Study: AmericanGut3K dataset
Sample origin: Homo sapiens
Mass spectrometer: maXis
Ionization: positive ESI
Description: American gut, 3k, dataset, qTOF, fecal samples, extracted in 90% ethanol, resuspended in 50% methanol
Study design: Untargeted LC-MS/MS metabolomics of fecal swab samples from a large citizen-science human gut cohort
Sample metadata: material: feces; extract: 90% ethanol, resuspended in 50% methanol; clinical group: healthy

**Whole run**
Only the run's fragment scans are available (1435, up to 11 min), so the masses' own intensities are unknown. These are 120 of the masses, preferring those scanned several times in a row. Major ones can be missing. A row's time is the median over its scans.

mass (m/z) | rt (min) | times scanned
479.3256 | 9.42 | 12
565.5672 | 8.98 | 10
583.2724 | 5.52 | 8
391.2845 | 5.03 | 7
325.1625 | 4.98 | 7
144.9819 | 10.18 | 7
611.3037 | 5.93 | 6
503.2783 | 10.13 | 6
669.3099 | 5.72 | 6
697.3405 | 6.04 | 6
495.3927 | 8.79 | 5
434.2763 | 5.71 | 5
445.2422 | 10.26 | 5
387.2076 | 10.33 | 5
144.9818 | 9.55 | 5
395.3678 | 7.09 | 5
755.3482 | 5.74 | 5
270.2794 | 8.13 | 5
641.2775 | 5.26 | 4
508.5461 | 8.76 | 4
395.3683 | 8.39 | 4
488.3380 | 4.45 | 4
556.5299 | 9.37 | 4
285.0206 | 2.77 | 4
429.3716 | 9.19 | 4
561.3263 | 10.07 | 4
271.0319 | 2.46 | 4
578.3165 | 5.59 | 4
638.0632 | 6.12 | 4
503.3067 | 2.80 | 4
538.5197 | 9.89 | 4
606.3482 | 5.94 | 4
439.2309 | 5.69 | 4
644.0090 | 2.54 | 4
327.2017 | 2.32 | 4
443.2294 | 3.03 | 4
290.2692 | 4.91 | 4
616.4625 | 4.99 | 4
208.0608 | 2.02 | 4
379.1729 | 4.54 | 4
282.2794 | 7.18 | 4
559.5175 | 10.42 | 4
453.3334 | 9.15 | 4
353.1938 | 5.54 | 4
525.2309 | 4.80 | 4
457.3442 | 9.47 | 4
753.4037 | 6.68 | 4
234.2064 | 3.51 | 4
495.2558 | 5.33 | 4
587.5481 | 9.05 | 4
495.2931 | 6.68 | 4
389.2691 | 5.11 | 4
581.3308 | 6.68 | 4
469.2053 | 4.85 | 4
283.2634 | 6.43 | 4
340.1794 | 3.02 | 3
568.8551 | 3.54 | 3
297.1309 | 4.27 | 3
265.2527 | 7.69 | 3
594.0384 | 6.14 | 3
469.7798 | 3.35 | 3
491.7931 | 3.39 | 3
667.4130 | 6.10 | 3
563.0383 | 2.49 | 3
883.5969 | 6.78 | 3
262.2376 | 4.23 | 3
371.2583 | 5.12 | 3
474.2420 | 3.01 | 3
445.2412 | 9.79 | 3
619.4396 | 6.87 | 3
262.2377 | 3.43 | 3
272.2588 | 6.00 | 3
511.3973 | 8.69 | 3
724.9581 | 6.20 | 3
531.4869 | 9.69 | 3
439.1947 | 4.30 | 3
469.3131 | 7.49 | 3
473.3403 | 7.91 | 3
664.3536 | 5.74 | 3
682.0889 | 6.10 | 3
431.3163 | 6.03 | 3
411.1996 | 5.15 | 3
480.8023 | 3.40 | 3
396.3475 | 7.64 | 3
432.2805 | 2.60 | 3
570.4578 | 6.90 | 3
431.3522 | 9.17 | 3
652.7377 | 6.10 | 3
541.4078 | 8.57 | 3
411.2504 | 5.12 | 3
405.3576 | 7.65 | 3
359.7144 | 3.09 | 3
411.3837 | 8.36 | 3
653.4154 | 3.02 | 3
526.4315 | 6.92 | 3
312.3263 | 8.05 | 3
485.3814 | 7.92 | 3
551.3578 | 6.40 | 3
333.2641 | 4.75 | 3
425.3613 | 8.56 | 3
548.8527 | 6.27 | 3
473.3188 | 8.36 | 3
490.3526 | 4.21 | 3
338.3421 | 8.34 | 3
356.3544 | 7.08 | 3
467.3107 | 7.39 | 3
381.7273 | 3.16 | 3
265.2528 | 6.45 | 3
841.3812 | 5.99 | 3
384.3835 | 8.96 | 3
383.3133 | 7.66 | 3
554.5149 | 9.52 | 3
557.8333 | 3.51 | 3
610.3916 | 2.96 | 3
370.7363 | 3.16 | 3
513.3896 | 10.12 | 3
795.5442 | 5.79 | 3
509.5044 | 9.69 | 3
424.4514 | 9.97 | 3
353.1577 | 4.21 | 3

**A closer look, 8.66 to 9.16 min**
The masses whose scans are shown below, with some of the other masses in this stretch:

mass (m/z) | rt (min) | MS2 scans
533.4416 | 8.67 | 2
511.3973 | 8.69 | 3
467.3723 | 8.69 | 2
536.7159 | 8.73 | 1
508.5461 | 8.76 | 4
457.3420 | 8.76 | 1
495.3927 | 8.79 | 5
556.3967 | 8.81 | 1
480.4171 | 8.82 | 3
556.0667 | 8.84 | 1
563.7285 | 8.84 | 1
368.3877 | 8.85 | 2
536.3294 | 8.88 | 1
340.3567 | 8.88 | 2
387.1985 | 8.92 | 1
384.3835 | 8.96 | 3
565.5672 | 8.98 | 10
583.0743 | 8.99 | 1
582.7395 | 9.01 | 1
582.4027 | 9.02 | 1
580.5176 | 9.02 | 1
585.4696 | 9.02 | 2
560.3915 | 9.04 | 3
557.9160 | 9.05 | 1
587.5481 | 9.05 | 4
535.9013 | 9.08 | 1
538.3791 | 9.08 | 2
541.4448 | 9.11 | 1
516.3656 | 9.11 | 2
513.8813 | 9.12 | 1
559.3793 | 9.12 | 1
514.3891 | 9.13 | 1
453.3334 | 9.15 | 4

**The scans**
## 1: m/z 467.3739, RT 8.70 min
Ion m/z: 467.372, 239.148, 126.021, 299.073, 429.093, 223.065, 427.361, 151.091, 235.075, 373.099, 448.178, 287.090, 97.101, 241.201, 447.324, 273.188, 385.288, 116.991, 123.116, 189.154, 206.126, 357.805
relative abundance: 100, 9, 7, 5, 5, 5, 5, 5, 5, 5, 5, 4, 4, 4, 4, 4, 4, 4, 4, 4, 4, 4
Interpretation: Fragments with one fitting formula: 123.116 C9H15+, 97.101 C7H13+. No formula scored well. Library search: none.

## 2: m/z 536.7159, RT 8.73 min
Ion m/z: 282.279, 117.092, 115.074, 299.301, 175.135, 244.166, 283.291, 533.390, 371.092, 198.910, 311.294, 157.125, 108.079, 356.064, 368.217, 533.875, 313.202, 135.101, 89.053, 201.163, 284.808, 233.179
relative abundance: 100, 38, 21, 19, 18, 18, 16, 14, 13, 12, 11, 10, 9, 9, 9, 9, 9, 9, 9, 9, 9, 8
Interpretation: Fragments with one fitting formula: 135.101 C6H15O3+, 117.092 C6H13O2+. No formula scored well. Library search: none.

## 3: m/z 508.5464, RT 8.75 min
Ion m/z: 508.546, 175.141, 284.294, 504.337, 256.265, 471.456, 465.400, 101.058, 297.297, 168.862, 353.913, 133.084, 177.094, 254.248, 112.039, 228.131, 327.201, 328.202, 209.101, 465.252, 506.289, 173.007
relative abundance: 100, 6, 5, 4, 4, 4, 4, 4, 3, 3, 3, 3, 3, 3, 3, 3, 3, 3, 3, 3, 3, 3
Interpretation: Best ion formula, uncertain: C34H70NO+. A better scan would help confirm this.

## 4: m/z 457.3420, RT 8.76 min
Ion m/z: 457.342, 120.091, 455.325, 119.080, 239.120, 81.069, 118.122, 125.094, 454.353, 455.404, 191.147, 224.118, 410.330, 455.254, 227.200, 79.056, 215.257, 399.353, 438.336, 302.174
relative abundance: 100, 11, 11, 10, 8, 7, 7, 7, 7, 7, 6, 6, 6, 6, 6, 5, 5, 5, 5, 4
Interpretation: Best ion formula, uncertain: C28H45N2O3+. A better scan would help confirm this.

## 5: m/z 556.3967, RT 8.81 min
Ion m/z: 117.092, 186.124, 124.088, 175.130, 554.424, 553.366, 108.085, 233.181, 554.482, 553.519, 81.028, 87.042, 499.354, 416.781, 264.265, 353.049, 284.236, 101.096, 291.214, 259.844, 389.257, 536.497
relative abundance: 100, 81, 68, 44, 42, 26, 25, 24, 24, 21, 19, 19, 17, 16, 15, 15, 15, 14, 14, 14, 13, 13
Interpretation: Best ion formula, uncertain: C34H54NO5+. A better scan would help confirm this.

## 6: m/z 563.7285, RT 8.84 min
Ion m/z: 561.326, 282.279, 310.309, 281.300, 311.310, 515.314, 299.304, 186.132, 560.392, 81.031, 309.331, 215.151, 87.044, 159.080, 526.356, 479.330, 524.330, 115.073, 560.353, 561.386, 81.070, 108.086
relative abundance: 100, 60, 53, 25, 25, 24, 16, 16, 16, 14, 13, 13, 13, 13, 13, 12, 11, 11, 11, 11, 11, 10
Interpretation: Fragments with one fitting formula: 87.044 C4H7O2+, 81.070 C6H9+. No formula scored well. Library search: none.

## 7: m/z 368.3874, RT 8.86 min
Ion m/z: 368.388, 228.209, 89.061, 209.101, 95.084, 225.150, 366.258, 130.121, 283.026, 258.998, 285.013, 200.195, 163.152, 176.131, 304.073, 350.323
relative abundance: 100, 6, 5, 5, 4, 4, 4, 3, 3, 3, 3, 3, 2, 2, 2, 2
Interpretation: Best ion formula, uncertain: C24H50NO+. A better scan would help confirm this.

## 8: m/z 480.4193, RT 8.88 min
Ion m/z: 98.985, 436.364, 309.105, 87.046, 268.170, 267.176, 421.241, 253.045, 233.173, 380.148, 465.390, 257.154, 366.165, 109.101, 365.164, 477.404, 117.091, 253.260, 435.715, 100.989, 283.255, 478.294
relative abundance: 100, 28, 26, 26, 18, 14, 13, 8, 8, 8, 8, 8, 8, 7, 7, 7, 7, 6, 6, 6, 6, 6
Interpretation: Best ion formula, uncertain: C26H59NO4P+. A better scan would help confirm this.

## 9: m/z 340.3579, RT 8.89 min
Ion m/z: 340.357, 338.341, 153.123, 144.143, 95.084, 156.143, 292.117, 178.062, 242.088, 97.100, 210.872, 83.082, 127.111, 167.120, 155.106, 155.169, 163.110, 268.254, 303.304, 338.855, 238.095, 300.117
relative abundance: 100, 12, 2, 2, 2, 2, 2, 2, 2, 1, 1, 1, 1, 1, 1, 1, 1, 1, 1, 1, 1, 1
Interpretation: Best ion formula, uncertain: C22H46NO+.

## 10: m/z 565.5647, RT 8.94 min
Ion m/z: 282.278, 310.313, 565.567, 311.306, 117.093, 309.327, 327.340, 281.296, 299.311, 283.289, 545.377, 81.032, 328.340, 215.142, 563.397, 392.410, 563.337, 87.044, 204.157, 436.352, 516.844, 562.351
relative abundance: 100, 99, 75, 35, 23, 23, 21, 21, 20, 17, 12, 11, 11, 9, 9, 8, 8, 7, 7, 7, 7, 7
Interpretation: Best ion formula, uncertain: C36H73N2O2+. A better scan would help confirm this.

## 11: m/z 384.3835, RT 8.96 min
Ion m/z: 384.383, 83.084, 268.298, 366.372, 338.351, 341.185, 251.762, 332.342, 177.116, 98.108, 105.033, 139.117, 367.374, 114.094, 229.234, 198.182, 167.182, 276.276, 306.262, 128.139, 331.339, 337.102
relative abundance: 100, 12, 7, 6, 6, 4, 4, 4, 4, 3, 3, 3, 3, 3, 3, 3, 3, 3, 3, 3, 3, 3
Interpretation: Best ion formula, uncertain: C24H50NO2+.

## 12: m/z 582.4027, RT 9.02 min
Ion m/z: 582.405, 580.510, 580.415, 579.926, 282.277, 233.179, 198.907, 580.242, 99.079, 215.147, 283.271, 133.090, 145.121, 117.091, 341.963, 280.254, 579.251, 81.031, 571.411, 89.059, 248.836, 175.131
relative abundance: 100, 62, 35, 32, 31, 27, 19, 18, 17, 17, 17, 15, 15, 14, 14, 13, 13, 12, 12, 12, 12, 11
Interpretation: Fragments with one fitting formula: 117.091 C6H13O2+, 89.059 C4H9O2+. Possible markers: 89.059 (polyethylene glycol unit). No formula scored well. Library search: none.

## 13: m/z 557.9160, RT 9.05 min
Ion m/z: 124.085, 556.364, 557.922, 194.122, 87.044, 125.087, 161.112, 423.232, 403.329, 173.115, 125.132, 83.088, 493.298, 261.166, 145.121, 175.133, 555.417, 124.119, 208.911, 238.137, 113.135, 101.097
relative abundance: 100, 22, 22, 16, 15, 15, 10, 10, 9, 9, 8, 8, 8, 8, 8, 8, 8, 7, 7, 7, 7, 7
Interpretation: Fragments with one fitting formula: 125.132 C9H17+, 87.044 C4H7O2+. No formula scored well. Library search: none.

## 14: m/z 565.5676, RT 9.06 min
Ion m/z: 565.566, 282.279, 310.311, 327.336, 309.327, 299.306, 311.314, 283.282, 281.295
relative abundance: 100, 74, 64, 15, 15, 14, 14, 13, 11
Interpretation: [M+H]+ of C36H72N2O2; probably N-[2-(hexadecanoylamino)ethyl]octadecanamide, CCCCCCCCCCCCCCCCCC(=O)NCCNC(=O)CCCCCCCCCCCCCCC or a near isomer. Likely class: Fatty Acyls.
Peak assignments:
  565.566: C36H73N2O2+ (precursor)
  327.336: C20H43N2O+
  310.311: C20H40NO+
  309.327: C20H41N2+
  299.306: C18H39N2O+
  282.279: C18H36NO+
  281.295: C18H37N2+

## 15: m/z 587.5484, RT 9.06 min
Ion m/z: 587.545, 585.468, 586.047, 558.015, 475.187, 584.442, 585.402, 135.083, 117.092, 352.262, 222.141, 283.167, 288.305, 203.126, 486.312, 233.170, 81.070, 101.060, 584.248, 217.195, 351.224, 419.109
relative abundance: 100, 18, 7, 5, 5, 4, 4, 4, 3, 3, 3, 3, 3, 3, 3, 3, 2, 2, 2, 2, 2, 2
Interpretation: Appears at about the same time as scan 14, and the two masses fit one molecule, C36H72N2O2, as [M+H]+ there and [M+Na]+ here. That would make the ion C36H72N2NaO2+.

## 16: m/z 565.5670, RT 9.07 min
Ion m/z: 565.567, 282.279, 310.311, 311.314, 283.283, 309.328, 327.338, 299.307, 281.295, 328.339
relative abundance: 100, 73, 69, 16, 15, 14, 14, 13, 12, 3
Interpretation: [M+H]+ of C36H72N2O2; probably N-[2-(hexadecanoylamino)ethyl]octadecanamide, CCCCCCCCCCCCCCCCCC(=O)NCCNC(=O)CCCCCCCCCCCCCCC or a near isomer. Likely class: Fatty Acyls.
Peak assignments:
  565.567: C36H73N2O2+ (precursor)
  327.338: C20H43N2O+
  310.311: C20H40NO+
  309.328: C20H41N2+
  299.307: C18H39N2O+
  282.279: C18H36NO+
  281.295: C18H37N2+

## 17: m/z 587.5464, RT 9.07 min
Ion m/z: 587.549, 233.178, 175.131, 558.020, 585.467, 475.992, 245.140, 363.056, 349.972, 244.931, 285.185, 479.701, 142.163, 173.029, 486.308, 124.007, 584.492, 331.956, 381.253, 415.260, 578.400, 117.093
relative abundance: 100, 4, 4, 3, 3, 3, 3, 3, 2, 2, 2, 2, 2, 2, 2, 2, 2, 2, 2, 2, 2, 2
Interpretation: Comes out with scan 14, and together they fit one molecule, C36H72N2O2, as [M+H]+ there and [M+Na]+ here. The ion is then C36H72N2NaO2+.

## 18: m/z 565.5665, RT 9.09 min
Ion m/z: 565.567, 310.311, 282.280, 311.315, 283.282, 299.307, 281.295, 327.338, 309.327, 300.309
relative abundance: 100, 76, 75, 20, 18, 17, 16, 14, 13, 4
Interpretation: [M+H]+ of C36H72N2O2; probably N-[2-(hexadecanoylamino)ethyl]octadecanamide, CCCCCCCCCCCCCCCCCC(=O)NCCNC(=O)CCCCCCCCCCCCCCC or a near isomer. Likely class: Fatty Acyls.
Peak assignments:
  565.567: C36H73N2O2+ (precursor)
  327.338: C20H43N2O+
  310.311: C20H40NO+
  309.327: C20H41N2+
  299.307: C18H39N2O+
  282.280: C18H36NO+
  281.295: C18H37N2+

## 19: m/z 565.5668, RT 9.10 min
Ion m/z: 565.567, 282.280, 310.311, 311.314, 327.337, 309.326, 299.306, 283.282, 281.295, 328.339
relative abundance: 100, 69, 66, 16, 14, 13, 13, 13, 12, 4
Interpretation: [M+H]+ of C36H72N2O2; probably N-[2-(hexadecanoylamino)ethyl]octadecanamide, CCCCCCCCCCCCCCCCCC(=O)NCCNC(=O)CCCCCCCCCCCCCCC or a near isomer.
Peak assignments:
  565.567: C36H73N2O2+ (precursor)
  327.337: C20H43N2O+
  310.311: C20H40NO+
  309.326: C20H41N2+
  299.306: C18H39N2O+
  282.280: C18H36NO+
  281.295: C18H37N2+

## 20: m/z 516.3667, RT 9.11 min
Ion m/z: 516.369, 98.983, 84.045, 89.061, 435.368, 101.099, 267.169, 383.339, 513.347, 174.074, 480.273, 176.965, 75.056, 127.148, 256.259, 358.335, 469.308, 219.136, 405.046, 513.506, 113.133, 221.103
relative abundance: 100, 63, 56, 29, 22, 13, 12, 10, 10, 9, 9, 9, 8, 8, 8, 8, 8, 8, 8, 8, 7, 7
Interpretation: Fragments with one fitting formula: 127.148 C9H19+, 113.133 C8H17+, 84.045 C4H6NO+, 75.056 C2H7N2O+. Possible markers: 84.045 (glutamate or glutamine fragment). No formula scored well. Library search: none.

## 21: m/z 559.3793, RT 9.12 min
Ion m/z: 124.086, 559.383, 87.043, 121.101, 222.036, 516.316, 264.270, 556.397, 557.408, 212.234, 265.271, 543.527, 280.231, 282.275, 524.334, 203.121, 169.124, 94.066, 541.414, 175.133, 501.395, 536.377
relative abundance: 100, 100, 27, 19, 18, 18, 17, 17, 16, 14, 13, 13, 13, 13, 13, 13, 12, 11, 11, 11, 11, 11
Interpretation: Fragments with one fitting formula: 121.101 C9H13+, 87.043 C4H7O2+. No formula scored well. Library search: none.

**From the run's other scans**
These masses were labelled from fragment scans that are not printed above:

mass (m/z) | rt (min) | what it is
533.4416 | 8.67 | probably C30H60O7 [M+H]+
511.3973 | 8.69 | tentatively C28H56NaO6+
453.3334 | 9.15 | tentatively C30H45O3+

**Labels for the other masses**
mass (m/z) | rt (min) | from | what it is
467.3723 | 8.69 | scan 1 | unknown
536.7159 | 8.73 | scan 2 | unknown
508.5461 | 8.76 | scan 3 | tentatively C34H70NO+
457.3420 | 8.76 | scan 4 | tentatively C28H45N2O3+
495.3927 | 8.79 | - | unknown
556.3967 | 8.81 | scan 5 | tentatively C34H54NO5+
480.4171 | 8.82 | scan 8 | tentatively C26H59NO4P+
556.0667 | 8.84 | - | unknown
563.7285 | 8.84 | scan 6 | unknown
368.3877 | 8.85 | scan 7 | tentatively C24H50NO+
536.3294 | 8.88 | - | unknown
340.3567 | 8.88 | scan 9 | tentatively C22H46NO+
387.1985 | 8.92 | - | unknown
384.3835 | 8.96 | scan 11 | tentatively C24H50NO2+
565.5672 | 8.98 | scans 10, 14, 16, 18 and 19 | likely N-[2-(hexadecanoylamino)ethyl]octadecanamide or an isomer, C36H72N2O2 [M+H]+, usually a lab contaminant
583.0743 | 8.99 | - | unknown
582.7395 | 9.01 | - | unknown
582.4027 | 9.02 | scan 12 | unknown
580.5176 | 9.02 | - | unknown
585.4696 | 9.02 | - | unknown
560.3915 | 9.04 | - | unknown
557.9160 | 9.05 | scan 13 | unknown
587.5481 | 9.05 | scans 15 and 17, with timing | probably [M+Na]+ of the molecule that gives 565.5672 (likely N-[2-(hexadecanoylamino)ethyl]octadecanamide or an isomer), usually a lab contaminant
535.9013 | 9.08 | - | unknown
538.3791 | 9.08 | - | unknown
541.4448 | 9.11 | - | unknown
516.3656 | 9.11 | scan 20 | unknown
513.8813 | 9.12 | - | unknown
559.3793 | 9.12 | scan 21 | unknown
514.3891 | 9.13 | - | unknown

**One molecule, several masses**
- At 8.98 min, 2 masses probably come from one molecule, likely N-[2-(hexadecanoylamino)ethyl]octadecanamide or an isomer (C36H72N2O2), usually a lab contaminant: 565.5672 [M+H]+ and 587.5481 [M+Na]+.